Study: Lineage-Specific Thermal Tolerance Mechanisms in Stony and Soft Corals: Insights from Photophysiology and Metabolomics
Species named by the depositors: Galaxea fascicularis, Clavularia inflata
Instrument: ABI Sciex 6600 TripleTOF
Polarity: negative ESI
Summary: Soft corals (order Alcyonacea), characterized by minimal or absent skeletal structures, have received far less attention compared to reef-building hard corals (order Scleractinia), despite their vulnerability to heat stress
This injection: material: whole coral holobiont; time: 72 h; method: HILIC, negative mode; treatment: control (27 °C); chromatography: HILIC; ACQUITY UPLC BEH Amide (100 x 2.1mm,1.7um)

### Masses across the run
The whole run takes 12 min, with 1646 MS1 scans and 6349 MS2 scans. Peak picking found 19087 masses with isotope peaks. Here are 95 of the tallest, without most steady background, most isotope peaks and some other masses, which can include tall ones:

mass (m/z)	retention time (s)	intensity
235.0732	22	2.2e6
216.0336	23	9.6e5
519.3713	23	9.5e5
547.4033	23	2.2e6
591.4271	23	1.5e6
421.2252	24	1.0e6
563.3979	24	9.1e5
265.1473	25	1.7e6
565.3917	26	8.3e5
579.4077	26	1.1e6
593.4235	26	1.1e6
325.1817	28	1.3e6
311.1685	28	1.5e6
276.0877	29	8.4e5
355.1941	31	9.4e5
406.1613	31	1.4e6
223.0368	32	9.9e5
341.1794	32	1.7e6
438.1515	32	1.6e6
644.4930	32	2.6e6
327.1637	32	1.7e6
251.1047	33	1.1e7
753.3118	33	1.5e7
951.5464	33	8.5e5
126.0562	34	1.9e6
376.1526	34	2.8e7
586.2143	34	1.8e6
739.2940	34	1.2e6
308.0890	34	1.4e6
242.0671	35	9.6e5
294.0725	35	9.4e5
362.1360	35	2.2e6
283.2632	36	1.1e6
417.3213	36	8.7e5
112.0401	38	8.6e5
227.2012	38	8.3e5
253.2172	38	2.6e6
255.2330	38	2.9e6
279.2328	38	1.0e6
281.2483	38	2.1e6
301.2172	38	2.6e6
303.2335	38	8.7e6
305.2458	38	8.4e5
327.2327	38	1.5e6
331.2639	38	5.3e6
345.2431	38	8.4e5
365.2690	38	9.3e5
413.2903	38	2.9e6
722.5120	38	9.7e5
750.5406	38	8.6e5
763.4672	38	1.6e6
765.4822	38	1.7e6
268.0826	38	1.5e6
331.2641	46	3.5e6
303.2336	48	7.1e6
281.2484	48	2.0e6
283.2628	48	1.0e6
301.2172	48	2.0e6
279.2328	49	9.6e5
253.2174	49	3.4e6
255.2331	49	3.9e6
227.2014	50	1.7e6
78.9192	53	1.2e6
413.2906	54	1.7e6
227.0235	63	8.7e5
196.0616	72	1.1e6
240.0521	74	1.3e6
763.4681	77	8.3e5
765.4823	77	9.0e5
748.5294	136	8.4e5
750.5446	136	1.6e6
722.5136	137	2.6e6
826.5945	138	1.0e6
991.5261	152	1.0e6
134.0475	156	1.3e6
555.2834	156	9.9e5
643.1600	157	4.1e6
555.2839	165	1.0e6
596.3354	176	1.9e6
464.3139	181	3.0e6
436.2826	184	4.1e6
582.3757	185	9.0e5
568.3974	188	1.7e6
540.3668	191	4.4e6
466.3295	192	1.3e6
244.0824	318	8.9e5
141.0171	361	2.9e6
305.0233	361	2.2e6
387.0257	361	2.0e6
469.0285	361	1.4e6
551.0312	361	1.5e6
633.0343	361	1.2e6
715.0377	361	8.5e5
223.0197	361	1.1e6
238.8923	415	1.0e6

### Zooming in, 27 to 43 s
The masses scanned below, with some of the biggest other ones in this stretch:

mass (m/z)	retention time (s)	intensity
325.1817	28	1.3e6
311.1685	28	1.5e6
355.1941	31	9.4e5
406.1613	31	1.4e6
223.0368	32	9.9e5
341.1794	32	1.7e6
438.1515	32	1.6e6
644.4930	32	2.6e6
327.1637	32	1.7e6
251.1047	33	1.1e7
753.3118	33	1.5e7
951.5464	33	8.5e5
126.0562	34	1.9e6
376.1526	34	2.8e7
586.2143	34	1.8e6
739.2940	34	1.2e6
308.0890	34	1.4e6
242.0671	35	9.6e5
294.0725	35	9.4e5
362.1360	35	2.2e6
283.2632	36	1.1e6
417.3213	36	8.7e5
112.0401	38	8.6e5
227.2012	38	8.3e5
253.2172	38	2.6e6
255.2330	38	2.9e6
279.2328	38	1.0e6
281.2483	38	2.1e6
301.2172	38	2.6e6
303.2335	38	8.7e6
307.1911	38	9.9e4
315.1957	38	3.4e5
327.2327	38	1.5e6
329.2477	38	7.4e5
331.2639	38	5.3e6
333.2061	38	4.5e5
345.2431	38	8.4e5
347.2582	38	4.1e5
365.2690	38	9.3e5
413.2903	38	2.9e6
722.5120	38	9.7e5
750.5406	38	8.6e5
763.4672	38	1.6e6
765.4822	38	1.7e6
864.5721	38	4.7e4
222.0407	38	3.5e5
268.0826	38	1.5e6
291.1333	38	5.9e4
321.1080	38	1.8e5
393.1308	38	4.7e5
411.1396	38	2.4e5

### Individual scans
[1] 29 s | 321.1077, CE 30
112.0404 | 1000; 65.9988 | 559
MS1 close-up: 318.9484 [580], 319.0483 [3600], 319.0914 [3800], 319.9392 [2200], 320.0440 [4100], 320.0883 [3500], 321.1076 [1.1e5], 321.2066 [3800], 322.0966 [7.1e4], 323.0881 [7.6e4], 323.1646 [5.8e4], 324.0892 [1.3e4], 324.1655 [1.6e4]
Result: Best ion formula, uncertain: C15H17N2O6-. This ion alone may not settle the call. Confidence 0.83.
Peaks:
65.9988 C3NO-
112.0404 C5H6NO2-

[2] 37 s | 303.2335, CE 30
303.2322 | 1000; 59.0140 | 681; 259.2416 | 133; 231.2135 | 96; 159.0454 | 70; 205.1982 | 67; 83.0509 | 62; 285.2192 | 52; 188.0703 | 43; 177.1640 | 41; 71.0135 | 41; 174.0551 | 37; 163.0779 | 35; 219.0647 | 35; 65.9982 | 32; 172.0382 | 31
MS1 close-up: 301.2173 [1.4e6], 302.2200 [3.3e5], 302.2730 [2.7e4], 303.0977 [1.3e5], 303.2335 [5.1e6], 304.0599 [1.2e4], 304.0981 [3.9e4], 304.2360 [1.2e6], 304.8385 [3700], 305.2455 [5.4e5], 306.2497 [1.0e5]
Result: Composition C20H31O2-; not identified further. Confidence 1.00. Likely class: Fatty Acyls. Possibly formed in the source.
Peaks:
59.0140 C2H3O2-
71.0135 C3H3O2-
83.0509 C5H7O-
177.1640 C13H21-
231.2135 C17H27- (loss of C3H4O2)
259.2416 C19H31- (loss of CO2)
285.2192 C20H29O- (loss of H2O)
303.2322 C20H31O2- (precursor)

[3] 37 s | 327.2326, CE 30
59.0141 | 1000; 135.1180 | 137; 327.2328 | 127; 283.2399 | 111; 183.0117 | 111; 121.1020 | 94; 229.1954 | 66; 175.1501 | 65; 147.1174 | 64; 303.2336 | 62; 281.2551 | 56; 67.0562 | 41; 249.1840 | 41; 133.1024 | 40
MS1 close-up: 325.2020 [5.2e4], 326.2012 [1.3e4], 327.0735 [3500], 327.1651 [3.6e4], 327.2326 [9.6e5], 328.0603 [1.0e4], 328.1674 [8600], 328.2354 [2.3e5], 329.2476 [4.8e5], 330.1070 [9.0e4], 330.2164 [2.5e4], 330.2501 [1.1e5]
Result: Composition C22H31O2-; not identified further. Confidence 1.00. Likely class: Fatty Acyls.
Peaks:
59.0141 C2H3O2-
67.0562 C5H7-
121.1020 C9H13-
133.1024 C10H13-
135.1180 C10H15-
147.1174 C11H15-
175.1501 C13H19-
229.1954 C17H25- (loss of C5H6O2)
249.1840 C16H25O2- (loss of C6H6)
283.2399 C21H31- (loss of CO2)
327.2328 C22H31O2- (precursor)

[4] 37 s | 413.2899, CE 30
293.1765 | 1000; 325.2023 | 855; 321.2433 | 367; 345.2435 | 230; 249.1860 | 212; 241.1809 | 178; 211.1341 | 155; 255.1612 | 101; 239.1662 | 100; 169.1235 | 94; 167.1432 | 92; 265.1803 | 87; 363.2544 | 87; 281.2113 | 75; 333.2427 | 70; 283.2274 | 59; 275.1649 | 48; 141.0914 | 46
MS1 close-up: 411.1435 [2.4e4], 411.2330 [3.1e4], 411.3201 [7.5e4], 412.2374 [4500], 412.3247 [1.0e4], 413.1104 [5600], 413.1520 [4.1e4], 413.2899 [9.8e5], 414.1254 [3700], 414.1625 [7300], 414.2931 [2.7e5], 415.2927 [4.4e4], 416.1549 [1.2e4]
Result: Best ion formula, uncertain: C23H41O6-. Confidence 0.59.
Peaks:
141.0914 C8H13O2-
167.1432 C11H19O-
169.1235 C10H17O2-
211.1341 C12H19O3-
239.1662 C14H23O3-
241.1809 C14H25O3-
249.1860 C16H25O2-
255.1612 C14H23O4-
265.1803 C16H25O3-
281.2113 C17H29O3-
283.2274 C17H31O3-
321.2433 C20H33O3- (loss of C3H8O3)
325.2023 C18H29O5- (loss of C5H12O)
333.2427 C21H33O3-
345.2435 C22H33O3-
363.2544 C22H35O4-

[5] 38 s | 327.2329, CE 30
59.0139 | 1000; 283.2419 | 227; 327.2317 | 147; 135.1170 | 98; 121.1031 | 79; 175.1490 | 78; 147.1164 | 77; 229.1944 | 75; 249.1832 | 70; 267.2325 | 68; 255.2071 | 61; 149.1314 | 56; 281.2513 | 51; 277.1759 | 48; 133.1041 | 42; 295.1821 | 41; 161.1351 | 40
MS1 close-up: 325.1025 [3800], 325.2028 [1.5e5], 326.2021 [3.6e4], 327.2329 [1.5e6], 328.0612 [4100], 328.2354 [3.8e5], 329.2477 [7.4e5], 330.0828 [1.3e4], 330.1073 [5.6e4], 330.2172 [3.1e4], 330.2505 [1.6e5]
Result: A weak lead: FA 22:6, C22H32O2, [M-H]-. Confidence 0.50.
Peaks:
59.0139 C2H3O2-
121.1031 C9H13-
135.1170 C10H15-
147.1164 C11H15-
175.1490 C13H19-
229.1944 C17H25- (loss of C5H6O2)
249.1832 C16H25O2- (loss of C6H6)
283.2419 C21H31- (loss of CO2)
327.2317 C22H31O2- (precursor)

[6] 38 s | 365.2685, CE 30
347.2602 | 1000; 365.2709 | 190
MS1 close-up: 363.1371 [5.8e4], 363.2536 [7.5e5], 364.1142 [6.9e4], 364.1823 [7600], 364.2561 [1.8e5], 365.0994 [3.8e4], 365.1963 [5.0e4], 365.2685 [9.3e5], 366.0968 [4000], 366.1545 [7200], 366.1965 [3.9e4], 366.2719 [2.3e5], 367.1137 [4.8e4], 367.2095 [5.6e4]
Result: C22H37O4-; most likely C22H38O4 as [M-H]-. No structure assigned. Confidence 0.99.
Peaks:
347.2602 C22H35O3- (loss of H2O)
365.2709 C22H37O4- (precursor)

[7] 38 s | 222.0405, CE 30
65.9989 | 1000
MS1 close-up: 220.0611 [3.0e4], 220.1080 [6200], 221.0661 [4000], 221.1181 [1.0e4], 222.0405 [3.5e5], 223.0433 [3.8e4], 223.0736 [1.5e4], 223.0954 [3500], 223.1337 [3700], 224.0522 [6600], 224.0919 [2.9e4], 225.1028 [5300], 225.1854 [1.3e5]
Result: C10H8NO5-; most likely C10H9NO5 as [M-H]-. No structure assigned. Confidence 0.73.
Peaks:
65.9989 C3NO-

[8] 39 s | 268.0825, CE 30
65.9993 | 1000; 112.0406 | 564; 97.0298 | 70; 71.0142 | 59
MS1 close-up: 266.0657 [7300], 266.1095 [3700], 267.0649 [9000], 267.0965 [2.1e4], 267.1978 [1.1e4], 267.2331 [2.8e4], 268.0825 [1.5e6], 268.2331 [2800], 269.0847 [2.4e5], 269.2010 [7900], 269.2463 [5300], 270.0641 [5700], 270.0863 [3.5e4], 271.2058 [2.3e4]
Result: Best ion formula, uncertain: C12H14NO6-. This ion alone may not settle the call. Confidence 0.65.
Peaks:
65.9993 C3NO-
71.0142 C3H3O2-
97.0298 C5H5O2-
112.0406 C5H6NO2-

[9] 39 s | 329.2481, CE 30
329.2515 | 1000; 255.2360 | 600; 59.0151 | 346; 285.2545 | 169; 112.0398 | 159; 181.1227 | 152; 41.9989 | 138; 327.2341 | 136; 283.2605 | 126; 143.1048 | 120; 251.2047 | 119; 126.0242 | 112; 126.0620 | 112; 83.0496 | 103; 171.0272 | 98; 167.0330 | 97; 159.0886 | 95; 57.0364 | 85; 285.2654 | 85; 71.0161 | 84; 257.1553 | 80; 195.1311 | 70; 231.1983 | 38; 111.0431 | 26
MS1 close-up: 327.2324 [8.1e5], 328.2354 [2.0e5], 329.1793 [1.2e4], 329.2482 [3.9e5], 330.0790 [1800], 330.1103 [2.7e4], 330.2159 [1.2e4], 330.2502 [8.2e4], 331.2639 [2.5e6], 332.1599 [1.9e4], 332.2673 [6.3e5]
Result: Composition C22H33O2-; not identified further. This scan alone may not settle the call.

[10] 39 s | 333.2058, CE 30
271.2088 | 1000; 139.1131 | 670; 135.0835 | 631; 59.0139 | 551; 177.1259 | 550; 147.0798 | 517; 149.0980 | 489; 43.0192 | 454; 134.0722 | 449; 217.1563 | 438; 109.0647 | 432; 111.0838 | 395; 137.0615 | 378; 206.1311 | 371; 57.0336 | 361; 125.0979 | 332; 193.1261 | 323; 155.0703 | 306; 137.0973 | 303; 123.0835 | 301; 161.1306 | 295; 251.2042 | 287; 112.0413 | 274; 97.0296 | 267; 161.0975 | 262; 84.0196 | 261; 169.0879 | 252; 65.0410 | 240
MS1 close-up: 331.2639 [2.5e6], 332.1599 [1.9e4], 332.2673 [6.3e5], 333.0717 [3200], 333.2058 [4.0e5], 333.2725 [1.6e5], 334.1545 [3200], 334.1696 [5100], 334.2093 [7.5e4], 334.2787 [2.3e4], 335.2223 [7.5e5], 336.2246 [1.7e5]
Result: C20H29O4-; most likely C20H30O4 as [M-H]-. No structure assigned. Confidence 0.99.
Peaks:
43.0192 C2H3O-
57.0336 C3H5O-
59.0139 C2H3O2-
65.0410 C5H5-
97.0296 C5H5O2-
109.0647 C7H9O-
125.0979 C8H13O-
137.0615 C8H9O2-
137.0973 C9H13O-
139.1131 C9H15O-
147.0798 C10H11O-
149.0980 C10H13O-
155.0703 C8H11O3-
161.0975 C11H13O-
169.0879 C9H13O3-
271.2088 C19H27O- (loss of CH2O3)

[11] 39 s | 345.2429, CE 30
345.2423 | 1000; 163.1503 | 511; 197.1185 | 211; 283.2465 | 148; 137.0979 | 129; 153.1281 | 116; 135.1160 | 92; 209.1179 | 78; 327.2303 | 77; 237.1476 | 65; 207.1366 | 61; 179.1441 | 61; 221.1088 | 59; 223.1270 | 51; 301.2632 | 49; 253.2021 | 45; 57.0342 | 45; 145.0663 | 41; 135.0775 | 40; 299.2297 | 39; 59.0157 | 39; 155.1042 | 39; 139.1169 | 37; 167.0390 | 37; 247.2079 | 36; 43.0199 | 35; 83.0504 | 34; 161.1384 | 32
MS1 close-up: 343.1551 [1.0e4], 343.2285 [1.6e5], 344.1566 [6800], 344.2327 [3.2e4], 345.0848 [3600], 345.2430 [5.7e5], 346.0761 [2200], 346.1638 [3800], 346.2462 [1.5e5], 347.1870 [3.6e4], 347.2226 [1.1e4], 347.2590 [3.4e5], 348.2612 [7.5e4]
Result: Appears at about the same time as scan 4, whose fragments include this mass, so it may be a piece broken off in the ion source. Without that clue: A weak lead: FA 22:5;O, C22H34O3, [M-H]-. Confidence 0.50.
Peaks:
43.0199 C2H3O-
57.0342 C3H5O-
83.0504 C5H7O-
137.0979 C9H13O-
145.0663 C10H9O-
153.1281 C10H17O-
163.1503 C12H19-
179.1441 C12H19O-
197.1185 C11H17O3-
207.1366 C13H19O2-
209.1179 C12H17O3-
237.1476 C14H21O3-
247.2079 C17H27O- (loss of C5H6O2)
327.2303 C22H31O2- (loss of H2O)
345.2423 C22H33O3- (precursor)

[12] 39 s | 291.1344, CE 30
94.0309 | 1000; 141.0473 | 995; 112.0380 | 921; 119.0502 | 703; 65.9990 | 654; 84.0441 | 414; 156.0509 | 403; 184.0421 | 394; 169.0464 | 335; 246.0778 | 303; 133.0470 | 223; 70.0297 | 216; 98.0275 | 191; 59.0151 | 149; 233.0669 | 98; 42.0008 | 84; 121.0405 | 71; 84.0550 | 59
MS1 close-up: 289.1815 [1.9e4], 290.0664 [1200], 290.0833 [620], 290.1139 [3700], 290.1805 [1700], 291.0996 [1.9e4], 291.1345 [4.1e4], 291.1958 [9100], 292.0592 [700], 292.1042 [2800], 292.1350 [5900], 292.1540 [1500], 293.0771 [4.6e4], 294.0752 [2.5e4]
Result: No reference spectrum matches. No confident formula. Losses from the precursor: C2H7N to 246.0778. By mass alone: 84.0550 C3H6N3-, 70.0297 C3H4NO-, 59.0151 C2H3O2-.

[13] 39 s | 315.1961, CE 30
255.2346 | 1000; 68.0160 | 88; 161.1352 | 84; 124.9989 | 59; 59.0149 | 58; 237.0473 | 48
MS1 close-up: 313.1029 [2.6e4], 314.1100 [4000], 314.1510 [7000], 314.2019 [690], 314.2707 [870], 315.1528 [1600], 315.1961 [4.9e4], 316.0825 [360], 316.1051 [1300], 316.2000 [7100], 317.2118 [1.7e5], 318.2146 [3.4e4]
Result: Composition C20H27O3-; not identified further. This ion alone may not settle the call. Some main peaks are unassigned, so the spectrum may be mixed.

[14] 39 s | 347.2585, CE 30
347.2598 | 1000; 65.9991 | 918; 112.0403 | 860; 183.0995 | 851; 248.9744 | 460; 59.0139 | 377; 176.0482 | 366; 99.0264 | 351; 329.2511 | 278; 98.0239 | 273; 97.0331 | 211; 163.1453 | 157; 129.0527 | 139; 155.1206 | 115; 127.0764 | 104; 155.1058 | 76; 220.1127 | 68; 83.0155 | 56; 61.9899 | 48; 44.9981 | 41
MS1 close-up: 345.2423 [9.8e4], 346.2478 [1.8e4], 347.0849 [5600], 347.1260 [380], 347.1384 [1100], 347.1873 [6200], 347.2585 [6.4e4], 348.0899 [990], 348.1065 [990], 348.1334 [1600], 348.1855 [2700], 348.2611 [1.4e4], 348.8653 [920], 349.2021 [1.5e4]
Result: Comes out with scan 6, whose fragments include this mass, so it may be a piece formed before the scan. Going by this scan only: Best ion formula, uncertain: C22H35O3-. Some main peaks are unassigned, so the spectrum may be mixed.

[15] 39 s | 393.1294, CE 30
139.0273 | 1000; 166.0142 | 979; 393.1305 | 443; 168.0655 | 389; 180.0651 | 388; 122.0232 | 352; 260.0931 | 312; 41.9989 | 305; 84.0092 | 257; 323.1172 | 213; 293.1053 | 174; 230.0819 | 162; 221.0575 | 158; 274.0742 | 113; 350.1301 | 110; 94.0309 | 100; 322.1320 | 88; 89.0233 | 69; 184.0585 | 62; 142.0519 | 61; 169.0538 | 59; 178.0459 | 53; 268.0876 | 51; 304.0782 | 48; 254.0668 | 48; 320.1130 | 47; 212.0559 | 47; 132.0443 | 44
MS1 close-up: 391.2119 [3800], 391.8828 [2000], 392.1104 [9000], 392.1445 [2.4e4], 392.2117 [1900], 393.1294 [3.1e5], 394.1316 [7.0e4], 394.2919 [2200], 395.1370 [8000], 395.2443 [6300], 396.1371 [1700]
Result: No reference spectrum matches. Formula candidates: C18H21N2O8- 0.57. Top candidate: [M-H]- of C18H22N2O8. If C18H21N2O8-: assigned ions: 322.1320 C16H20NO6-, 320.1130 C16H18NO6-, 293.1053 C15H17O6-, 260.0931 C14H14NO4-, 254.0668 C11H12NO6-, 230.0819 C13H12NO3-, 221.0575 C10H9N2O4-, 212.0559 C9H10NO5-, 180.0651 C9H10NO3-, 168.0655 C8H10NO3-, 166.0142 C7H4NO4-, 142.0519 C6H8NO3-, 132.0443 C8H6NO-, 122.0232 C6H4NO2-, 94.0309 C5H4NO-, 89.0233 C3H5O3-, 84.0092 C3H2NO2-, 41.9989 CNO-.

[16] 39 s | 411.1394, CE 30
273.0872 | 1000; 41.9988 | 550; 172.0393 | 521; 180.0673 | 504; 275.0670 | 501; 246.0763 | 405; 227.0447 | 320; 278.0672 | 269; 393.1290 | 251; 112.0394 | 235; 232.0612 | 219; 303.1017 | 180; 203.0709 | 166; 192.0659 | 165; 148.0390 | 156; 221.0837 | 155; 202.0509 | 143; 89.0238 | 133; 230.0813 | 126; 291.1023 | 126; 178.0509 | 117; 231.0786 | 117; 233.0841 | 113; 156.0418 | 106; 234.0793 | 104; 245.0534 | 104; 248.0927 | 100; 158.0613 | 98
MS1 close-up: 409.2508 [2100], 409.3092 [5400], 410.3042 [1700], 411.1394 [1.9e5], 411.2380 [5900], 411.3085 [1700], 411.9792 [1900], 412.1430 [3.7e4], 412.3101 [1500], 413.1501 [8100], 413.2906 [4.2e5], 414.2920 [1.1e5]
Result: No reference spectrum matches. Formula candidates: C22H23N2O4S- 0.09. Losses from the precursor: H2O to 393.1290, C6H12O6 to 231.0786. By mass alone: 89.0238 C3H5O3-.

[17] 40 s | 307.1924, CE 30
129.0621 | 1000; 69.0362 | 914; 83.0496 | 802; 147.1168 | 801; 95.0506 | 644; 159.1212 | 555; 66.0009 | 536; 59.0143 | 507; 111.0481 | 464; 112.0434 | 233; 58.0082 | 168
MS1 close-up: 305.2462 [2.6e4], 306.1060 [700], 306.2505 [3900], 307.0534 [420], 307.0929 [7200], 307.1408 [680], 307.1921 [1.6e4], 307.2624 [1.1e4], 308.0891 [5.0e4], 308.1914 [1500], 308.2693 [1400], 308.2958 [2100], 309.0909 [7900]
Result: Composition C18H27O4-; not identified further. This scan alone may not settle the call. The spectrum may be mixed.

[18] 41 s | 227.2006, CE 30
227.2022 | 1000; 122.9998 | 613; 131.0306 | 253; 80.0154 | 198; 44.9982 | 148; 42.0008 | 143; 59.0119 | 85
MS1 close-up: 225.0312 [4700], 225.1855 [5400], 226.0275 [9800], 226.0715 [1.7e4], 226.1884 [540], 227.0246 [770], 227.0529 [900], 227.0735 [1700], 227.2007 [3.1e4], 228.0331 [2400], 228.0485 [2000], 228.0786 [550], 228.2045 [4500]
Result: Best ion formula, uncertain: C14H27O2-. This scan alone may not settle the call. Some main peaks are unassigned, so the spectrum may be mixed.

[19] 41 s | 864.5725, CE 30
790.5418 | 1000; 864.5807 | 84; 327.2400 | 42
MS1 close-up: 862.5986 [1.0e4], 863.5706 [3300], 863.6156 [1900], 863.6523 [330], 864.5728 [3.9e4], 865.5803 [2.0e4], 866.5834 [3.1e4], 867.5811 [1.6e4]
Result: Likely the lipid PC 38:6 (C46H80NO8P, [M+CH3COO]-). Confidence 0.83.

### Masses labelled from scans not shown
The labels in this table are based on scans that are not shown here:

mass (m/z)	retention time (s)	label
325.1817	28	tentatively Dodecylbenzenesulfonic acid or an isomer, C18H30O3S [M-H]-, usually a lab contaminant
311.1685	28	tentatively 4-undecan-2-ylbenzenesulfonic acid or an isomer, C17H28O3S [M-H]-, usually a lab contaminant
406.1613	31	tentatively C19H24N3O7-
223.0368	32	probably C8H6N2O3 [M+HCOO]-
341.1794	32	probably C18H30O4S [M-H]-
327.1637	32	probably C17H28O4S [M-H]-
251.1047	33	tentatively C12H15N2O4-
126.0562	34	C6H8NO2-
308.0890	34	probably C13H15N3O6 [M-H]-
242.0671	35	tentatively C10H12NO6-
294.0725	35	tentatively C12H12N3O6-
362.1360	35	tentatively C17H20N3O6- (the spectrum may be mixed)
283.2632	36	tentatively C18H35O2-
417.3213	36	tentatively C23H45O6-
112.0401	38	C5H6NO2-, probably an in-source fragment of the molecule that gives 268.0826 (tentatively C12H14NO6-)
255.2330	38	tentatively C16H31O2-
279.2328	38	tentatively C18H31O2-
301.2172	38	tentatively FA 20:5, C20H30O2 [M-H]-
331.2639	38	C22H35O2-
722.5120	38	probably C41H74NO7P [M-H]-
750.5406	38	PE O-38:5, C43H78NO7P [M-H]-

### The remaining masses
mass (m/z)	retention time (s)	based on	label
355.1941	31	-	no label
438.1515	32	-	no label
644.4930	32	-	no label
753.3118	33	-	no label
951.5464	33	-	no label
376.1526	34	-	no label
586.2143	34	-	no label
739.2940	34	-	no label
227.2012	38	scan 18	tentatively C14H27O2- (the spectrum may be mixed)
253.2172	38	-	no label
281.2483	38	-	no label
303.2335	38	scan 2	C20H31O2-
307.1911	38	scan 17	probably C18H27O4- (the spectrum may be mixed)
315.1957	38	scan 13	probably C20H27O3- (the spectrum may be mixed)
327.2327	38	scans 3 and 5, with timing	tentatively FA 22:6, C22H32O2 [M-H]-, though it may just be [M-H-H2O]- of the molecule that gives 345.2431 (tentatively FA 22:5;O)
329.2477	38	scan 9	probably C22H33O2-
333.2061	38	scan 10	probably C20H30O4 [M-H]-
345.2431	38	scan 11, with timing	tentatively FA 22:5;O, C22H34O3 [M-H]-, though it may just be an in-source fragment of the molecule that gives 413.2903 (tentatively C23H41O6-)
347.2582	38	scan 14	tentatively C22H35O3- (the spectrum may be mixed)
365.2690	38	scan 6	probably C22H38O4 [M-H]-
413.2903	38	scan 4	tentatively C23H41O6-
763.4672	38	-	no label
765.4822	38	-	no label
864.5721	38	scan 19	likely PC 38:6, C46H80NO8P [M+CH3COO]-
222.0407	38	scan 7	probably C10H9NO5 [M-H]-
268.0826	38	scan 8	tentatively C12H14NO6-
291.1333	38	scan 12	no label
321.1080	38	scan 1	tentatively C15H17N2O6-
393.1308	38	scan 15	no label
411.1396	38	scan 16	no label